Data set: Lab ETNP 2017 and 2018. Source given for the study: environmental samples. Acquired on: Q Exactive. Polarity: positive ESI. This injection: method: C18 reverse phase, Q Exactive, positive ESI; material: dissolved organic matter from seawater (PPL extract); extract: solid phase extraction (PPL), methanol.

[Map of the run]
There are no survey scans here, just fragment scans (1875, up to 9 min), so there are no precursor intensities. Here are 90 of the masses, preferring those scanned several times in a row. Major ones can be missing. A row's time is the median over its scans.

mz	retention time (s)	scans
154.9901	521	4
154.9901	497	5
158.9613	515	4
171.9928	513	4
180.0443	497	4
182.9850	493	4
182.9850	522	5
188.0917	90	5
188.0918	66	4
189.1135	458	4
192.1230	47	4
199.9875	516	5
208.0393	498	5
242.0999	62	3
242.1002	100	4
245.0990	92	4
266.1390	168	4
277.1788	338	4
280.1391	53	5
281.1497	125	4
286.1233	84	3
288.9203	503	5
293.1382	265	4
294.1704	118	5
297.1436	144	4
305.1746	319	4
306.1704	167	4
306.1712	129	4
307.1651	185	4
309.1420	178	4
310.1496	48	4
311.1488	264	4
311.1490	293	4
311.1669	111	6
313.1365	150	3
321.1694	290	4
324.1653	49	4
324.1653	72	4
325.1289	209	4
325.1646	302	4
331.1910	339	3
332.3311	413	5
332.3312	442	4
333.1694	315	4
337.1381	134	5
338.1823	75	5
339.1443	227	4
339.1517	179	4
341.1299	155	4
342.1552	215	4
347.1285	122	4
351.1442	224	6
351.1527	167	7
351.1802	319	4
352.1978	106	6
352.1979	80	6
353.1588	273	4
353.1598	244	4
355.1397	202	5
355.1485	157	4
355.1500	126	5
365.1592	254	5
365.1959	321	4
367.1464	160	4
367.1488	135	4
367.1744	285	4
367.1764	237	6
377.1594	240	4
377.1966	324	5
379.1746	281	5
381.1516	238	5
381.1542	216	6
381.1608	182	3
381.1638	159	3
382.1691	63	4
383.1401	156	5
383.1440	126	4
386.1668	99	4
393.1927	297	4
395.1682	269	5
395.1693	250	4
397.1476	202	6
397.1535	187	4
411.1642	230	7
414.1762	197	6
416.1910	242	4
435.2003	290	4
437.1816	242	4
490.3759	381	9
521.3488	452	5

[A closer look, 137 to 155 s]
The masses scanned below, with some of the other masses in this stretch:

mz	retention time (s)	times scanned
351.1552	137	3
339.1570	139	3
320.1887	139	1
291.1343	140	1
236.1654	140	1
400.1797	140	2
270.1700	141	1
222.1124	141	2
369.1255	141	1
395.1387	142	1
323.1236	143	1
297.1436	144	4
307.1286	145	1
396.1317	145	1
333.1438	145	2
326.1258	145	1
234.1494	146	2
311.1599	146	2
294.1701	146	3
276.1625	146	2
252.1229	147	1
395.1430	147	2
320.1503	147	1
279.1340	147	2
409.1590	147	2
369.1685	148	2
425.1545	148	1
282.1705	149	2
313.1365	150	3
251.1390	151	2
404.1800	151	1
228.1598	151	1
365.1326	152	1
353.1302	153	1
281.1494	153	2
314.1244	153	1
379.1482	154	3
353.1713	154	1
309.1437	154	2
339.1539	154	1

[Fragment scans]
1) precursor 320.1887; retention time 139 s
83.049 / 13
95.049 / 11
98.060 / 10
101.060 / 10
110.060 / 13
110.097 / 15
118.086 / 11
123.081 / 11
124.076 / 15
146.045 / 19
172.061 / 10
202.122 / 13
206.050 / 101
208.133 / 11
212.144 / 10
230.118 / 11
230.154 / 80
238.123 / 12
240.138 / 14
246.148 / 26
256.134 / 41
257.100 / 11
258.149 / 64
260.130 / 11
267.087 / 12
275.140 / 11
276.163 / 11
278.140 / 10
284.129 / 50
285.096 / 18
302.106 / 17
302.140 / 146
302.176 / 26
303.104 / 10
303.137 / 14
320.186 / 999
Small ions: 118.086 C5H12NO2+, 110.097 C7H12N+, 110.060 C6H8NO+, 101.060 C5H9O2+, 98.060 C5H8NO+, 95.049 C6H7O+, 83.049 C5H7O+.

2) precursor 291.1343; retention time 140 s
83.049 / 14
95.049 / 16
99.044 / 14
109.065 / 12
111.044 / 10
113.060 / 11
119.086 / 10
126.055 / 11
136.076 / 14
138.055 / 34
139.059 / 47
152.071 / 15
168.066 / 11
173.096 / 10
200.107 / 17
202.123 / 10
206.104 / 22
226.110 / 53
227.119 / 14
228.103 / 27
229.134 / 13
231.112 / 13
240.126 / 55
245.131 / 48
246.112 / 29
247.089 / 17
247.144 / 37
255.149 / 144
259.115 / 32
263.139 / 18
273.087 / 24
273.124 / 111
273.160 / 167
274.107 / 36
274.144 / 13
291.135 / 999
Tentative composition C15H19N2O4+.

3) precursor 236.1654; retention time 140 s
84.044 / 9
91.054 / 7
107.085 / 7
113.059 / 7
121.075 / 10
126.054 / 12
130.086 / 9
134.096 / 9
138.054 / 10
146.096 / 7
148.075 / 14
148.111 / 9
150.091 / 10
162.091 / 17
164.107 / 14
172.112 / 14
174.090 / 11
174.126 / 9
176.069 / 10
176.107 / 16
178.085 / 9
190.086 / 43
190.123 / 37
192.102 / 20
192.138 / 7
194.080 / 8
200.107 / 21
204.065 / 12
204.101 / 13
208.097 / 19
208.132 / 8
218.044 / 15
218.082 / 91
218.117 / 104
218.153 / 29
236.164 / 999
Tentative composition C14H22NO2+.

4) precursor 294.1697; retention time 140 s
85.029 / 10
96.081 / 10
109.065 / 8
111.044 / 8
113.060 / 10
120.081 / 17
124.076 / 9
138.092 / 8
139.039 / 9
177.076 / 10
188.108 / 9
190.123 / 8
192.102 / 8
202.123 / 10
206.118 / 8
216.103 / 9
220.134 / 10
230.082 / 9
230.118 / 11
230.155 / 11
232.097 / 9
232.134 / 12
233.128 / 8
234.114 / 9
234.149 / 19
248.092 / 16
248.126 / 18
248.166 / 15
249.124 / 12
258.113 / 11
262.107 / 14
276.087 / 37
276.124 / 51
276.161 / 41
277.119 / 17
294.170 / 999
Tentative composition C16H24NO4+.

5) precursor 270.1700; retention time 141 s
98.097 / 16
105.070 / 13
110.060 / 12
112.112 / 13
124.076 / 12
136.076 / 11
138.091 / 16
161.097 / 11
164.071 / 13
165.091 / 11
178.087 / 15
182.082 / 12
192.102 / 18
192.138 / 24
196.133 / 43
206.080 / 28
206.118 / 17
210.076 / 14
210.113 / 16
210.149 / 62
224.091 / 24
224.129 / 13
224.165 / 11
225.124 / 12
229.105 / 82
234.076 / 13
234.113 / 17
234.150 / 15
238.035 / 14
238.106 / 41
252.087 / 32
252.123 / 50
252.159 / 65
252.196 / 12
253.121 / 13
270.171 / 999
Tentative composition C14H24NO4+.
Peak formulas, by exact mass: 270.171 precursor | 252.159 C14H22NO3+ (H2O lost) | 234.150 C14H20NO2+ (2 H2O lost) | 224.165 C13H22NO2+ (CH2O2 lost) | 210.149 C12H20NO2+ (C2H4O2 lost) | 210.113 C11H16NO3+ (C3H8O lost) | 206.118 C12H16NO2+ | 196.133 C11H18NO2+ (C3H6O2 lost) | 192.138 C12H18NO+ (C2H6O3 lost) | 192.102 C11H14NO2+ | 182.082 C9H12NO3+ (C5H12O lost) | 165.091 C10H13O2+ (C4H11NO2 lost) | 161.097 C11H13O+ | 138.091 C8H12NO+ (C6H12O3 lost) | 136.076 C8H10NO+ (C6H14O3 lost) | 124.076 C7H10NO+ (C7H14O3 lost) | 112.112 C7H14N+ (C7H10O4 lost) | 110.060 C6H8NO+ (C8H16O3 lost) | 105.070 C8H9+ (C6H15NO4 lost) | 98.097 C6H12N+ (C8H12O4 lost)

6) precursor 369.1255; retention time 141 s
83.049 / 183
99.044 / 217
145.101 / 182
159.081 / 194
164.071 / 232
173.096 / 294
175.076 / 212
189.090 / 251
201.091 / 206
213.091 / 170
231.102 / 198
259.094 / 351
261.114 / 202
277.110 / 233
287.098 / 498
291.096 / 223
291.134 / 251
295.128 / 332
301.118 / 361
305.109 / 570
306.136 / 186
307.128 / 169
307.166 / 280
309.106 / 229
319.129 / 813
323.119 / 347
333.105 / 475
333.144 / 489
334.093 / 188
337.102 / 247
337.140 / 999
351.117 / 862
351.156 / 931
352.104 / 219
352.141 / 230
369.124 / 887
Mass differences fit 2 H2O to 333.105, CH2O2 to 323.119, CH2O2 + H2O to 305.109. Small ions: 145.101 C11H13+, 99.044 C5H7O2+, 83.049 C5H7O+.

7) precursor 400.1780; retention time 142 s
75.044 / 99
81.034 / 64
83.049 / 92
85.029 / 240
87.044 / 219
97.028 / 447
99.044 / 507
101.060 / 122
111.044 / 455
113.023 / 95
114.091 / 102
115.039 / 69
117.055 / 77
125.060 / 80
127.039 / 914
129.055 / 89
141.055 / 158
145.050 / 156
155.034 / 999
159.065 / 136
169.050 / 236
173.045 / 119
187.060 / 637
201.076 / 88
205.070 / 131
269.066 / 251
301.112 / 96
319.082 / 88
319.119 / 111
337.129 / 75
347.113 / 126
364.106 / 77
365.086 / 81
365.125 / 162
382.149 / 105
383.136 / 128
Formula candidates: C19H30NO6S+, score 0.12. Small ions: 173.045 C7H9O5+, 169.050 C8H9O4+, 159.065 C7H11O4+, 155.034 C7H7O4+, 145.050 C6H9O4+, 141.055 C7H9O3+, 129.055 C6H9O3+, 127.039 C6H7O3+, 125.060 C7H9O2+, 117.055 C5H9O3+, 115.039 C5H7O3+, 114.091 C6H12NO+, 113.023 C5H5O3+, 111.044 C6H7O2+, 101.060 C5H9O2+, 99.044 C5H7O2+, 97.028 C5H5O2+, 87.044 C4H7O2+, 85.029 C4H5O2+, 83.049 C5H7O+, 81.034 C5H5O+, 75.044 C3H7O2+.

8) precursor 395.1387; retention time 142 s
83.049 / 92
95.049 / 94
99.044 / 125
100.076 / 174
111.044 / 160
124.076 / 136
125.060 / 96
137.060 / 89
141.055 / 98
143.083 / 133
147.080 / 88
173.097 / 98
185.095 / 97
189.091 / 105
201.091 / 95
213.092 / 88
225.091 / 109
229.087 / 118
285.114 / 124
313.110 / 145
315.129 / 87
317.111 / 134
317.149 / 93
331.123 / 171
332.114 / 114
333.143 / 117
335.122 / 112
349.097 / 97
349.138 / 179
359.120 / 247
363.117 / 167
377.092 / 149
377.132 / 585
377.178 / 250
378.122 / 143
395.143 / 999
Mass differences fit C2H6O to 349.097, CH2O2 + H2O to 331.123. Small ions: 141.055 C7H9O3+, 125.060 C7H9O2+, 124.076 C7H10NO+, 111.044 C6H7O2+, 100.076 C5H10NO+, 99.044 C5H7O2+, 95.049 C6H7O+, 83.049 C5H7O+.

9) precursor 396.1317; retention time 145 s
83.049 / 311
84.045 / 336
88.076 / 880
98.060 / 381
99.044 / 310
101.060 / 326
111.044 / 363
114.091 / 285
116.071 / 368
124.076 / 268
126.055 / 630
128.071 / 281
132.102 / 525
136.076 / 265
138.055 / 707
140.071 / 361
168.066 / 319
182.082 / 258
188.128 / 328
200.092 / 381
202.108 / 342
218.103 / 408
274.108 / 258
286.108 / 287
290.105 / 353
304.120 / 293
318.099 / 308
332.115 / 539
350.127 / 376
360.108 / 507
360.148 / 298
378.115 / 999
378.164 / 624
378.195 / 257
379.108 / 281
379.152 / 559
Mass differences fit CH2O2 to 350.127, CH2O2 + H2O to 332.115. Small ions: 168.066 C8H10NO3+, 140.071 C7H10NO2+, 138.055 C7H8NO2+, 136.076 C8H10NO+, 132.102 C6H14NO2+, 128.071 C6H10NO2+, 126.055 C6H8NO2+, 124.076 C7H10NO+, 116.071 C5H10NO2+, 114.091 C6H12NO+, 111.044 C6H7O2+, 101.060 C5H9O2+, 99.044 C5H7O2+, 98.060 C5H8NO+, 88.076 C4H10NO+, 84.045 C4H6NO+, 83.049 C5H7O+.

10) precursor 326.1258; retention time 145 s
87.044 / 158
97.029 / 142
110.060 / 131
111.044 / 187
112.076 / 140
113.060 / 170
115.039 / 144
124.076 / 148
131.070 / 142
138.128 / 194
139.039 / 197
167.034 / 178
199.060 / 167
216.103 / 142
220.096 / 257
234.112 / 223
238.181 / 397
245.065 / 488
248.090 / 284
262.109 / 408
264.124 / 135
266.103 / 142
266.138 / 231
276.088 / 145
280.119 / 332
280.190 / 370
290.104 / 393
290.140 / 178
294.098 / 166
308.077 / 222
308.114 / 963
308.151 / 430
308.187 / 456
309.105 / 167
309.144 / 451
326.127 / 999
Mass differences fit 2 H2O to 290.104, CH2O2 + H2O to 262.109. Small ions: 139.039 C7H7O3+, 138.128 C9H16N+, 131.070 C6H11O3+, 124.076 C7H10NO+, 115.039 C5H7O3+, 113.060 C6H9O2+, 112.076 C6H10NO+, 111.044 C6H7O2+, 110.060 C6H8NO+, 97.029 C5H5O2+, 87.044 C4H7O2+.

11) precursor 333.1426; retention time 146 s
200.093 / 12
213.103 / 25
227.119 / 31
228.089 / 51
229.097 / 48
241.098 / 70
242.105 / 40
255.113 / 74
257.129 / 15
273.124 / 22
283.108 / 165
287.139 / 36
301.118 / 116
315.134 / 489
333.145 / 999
C17H21N2O5+; most likely C17H20N2O5 as [M+H]+. No structure assigned.
Peak formulas, by exact mass: 333.145 precursor | 315.134 C17H19N2O4+ (H2O lost) | 301.118 C16H17N2O4+ (CH4O lost) | 287.139 C16H19N2O3+ (CH2O2 lost) | 283.108 C16H15N2O3+ | 273.124 C15H17N2O3+ (C2H4O2 lost) | 255.113 C15H15N2O2+ (C2H6O3 lost) | 241.098 C14H13N2O2+ (C3H8O3 lost) | 229.097 C13H13N2O2+ (C4H8O3 lost) | 228.089 C13H12N2O2+• | 213.103 C13H13N2O+ (C4H8O4 lost)

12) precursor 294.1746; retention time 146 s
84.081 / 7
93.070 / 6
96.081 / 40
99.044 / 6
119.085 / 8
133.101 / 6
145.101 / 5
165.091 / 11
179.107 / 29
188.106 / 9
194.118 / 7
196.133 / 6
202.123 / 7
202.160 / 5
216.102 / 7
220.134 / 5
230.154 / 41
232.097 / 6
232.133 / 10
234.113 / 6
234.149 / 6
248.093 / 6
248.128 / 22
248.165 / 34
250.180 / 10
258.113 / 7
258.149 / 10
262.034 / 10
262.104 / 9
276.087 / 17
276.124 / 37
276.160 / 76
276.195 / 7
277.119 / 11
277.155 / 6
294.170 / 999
Small ions: 145.101 C11H13+, 133.101 C10H13+, 119.085 C9H11+, 96.081 C6H10N+, 93.070 C7H9+, 84.081 C5H10N+.

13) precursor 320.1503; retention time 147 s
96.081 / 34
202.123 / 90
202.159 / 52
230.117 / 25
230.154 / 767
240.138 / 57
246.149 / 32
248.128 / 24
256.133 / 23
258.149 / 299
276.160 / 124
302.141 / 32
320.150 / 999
C17H22NO5+; most likely C17H21NO5 as [M+H]+. No structure assigned.
Peak formulas, by exact mass: 320.150 precursor | 276.160 C16H22NO3+ (CO2 lost) | 258.149 C16H20NO2+ (CH2O3 lost) | 246.149 C15H20NO2+ (C2H2O3 lost) | 240.138 C16H18NO+ (CH4O4 lost) | 230.154 C15H20NO+ (C2H2O4 lost) | 202.159 C14H20N+ (C3H2O5 lost) | 202.123 C13H16NO+ (C4H6O4 lost) | 96.081 C6H10N+

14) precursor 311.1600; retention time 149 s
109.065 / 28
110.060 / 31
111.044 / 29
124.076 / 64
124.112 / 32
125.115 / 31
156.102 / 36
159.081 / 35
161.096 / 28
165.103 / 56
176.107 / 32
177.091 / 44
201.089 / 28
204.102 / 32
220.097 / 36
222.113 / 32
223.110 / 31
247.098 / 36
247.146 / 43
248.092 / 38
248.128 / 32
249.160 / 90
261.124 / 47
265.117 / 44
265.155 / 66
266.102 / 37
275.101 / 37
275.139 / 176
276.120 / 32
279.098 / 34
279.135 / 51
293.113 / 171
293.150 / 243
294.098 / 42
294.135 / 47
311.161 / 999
Tentative composition C15H23N2O5+. This scan alone may not settle the call.
Peak formulas, by exact mass: 311.161 precursor | 293.150 C15H21N2O4+ (H2O lost) | 279.135 C14H19N2O4+ (CH4O lost) | 275.139 C15H19N2O3+ (2 H2O lost) | 266.102 C13H16NO5+ (C2H7N lost) | 265.155 C14H21N2O3+ (CH2O2 lost) | 261.124 C14H17N2O3+ | 249.160 C14H21N2O2+ (CH2O3 lost) | 248.128 C14H18NO3+ (CH5NO2 lost) | 248.092 C13H14NO4+ | 222.113 C12H16NO3+ (C3H7NO2 lost) | 220.097 C12H14NO3+ (C3H9NO2 lost) | 204.102 C12H14NO2+ (C3H9NO3 lost) | 177.091 C11H13O2+ (C4H10N2O3 lost) | 176.107 C11H14NO+ (C4H9NO4 lost) | 165.103 C9H13N2O+ (C6H10O4 lost) | 161.096 C11H13O+ (C4H10N2O4 lost) | 159.081 C11H11O+ (C4H12N2O4 lost) | 156.102 C8H14NO2+ (C7H9NO3 lost) | 124.112 C8H14N+ (C7H9NO5 lost) | 124.076 C7H10NO+ (C8H13NO4 lost) | 111.044 C6H7O2+ | 110.060 C6H8NO+ | 109.065 C7H9O+

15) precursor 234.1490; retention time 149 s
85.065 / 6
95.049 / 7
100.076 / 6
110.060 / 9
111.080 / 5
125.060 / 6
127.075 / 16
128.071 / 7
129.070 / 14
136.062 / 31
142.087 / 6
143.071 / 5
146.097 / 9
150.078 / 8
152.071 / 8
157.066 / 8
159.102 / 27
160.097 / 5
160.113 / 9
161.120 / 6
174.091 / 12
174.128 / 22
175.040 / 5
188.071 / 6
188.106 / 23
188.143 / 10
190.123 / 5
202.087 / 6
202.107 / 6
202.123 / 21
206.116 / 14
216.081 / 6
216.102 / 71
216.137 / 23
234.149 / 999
The ion is C14H20NO2+.
Peak formulas, by exact mass: 234.149 precursor | 216.137 C14H18NO+ (H2O lost) | 202.123 C13H16NO+ (CH4O lost) | 190.123 C12H16NO+ (C2H4O lost) | 188.143 C13H18N+ (CH2O2 lost) | 188.106 C12H14NO+ (C2H6O lost) | 174.128 C12H16N+ (C2H4O2 lost) | 174.091 C11H12NO+ (C3H8O lost) | 160.113 C11H14N+ (C3H6O2 lost) | 157.066 C11H9O+ | 152.071 C8H10NO2+ (C6H10 lost) | 146.097 C10H12N+ (C4H8O2 lost) | 142.087 C7H12NO2+ (C7H8 lost) | 129.070 C10H9+ (C4H11NO2 lost) | 128.071 C6H10NO2+ (C8H10 lost) | 127.075 C7H11O2+ (C7H9N lost) | 125.060 C7H9O2+ (C7H11N lost) | 111.080 C7H11O+ (C7H9NO lost) | 110.060 C6H8NO+ (C8H12O lost) | 100.076 C5H10NO+ (C9H10O lost) | 95.049 C6H7O+ (C8H13NO lost) | 85.065 C5H9O+ (C9H11NO lost)

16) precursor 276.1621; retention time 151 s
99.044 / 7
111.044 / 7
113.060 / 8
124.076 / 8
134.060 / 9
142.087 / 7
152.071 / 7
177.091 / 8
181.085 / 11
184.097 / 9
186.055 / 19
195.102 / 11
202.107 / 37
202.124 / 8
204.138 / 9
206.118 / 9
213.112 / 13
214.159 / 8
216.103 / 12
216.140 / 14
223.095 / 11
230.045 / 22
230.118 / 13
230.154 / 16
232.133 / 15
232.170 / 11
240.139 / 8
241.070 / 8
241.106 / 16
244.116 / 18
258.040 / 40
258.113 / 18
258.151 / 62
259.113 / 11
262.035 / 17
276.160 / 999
C16H22NO3+; most likely C16H21NO3 as [M+H]+. No structure assigned.

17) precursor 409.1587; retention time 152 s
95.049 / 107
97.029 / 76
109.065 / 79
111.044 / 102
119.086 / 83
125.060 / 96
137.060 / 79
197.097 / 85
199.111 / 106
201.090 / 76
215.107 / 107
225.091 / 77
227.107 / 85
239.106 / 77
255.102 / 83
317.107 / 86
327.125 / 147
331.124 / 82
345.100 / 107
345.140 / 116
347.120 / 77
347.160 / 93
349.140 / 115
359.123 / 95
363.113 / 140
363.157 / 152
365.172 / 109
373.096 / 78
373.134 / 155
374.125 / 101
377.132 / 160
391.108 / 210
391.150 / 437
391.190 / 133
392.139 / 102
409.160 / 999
Mass differences fit CH4O to 377.132. Small ions: 125.060 C7H9O2+, 119.086 C9H11+, 111.044 C6H7O2+, 109.065 C7H9O+, 97.029 C5H5O2+, 95.049 C6H7O+.

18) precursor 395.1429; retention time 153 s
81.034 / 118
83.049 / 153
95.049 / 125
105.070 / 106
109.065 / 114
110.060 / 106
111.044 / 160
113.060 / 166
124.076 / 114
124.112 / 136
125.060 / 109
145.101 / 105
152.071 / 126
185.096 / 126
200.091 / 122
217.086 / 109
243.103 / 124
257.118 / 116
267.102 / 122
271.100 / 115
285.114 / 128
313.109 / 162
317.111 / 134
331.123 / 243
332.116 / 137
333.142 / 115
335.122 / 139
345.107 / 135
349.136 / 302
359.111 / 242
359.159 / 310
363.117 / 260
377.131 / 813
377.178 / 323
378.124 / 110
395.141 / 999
Tentative composition C18H23N2O8+. This scan alone may not settle the call.

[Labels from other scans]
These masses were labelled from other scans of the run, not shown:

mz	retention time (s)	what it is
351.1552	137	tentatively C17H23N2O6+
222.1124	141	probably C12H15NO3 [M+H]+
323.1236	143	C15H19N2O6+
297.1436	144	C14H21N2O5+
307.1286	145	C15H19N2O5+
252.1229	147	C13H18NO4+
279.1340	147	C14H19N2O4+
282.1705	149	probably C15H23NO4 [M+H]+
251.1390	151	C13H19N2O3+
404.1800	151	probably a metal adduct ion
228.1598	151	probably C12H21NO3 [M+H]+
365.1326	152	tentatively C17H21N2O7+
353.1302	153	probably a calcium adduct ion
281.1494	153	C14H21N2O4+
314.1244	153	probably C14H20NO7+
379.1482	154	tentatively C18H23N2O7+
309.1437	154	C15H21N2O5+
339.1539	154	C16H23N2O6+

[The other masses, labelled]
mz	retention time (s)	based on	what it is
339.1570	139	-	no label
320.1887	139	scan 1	no label
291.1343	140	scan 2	tentatively C15H19N2O4+
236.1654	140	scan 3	tentatively C14H22NO2+
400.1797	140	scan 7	no label
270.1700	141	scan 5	tentatively C14H24NO4+
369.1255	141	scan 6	no label
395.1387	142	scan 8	no label
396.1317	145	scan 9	no label
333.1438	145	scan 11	probably C17H20N2O5 [M+H]+
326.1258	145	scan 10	no label
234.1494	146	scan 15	C14H20NO2+
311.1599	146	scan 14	tentatively C15H23N2O5+
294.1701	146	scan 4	tentatively C16H24NO4+
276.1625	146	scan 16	probably C16H21NO3 [M+H]+
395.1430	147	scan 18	tentatively C18H23N2O8+
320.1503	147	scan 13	probably C17H21NO5 [M+H]+
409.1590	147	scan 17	no label
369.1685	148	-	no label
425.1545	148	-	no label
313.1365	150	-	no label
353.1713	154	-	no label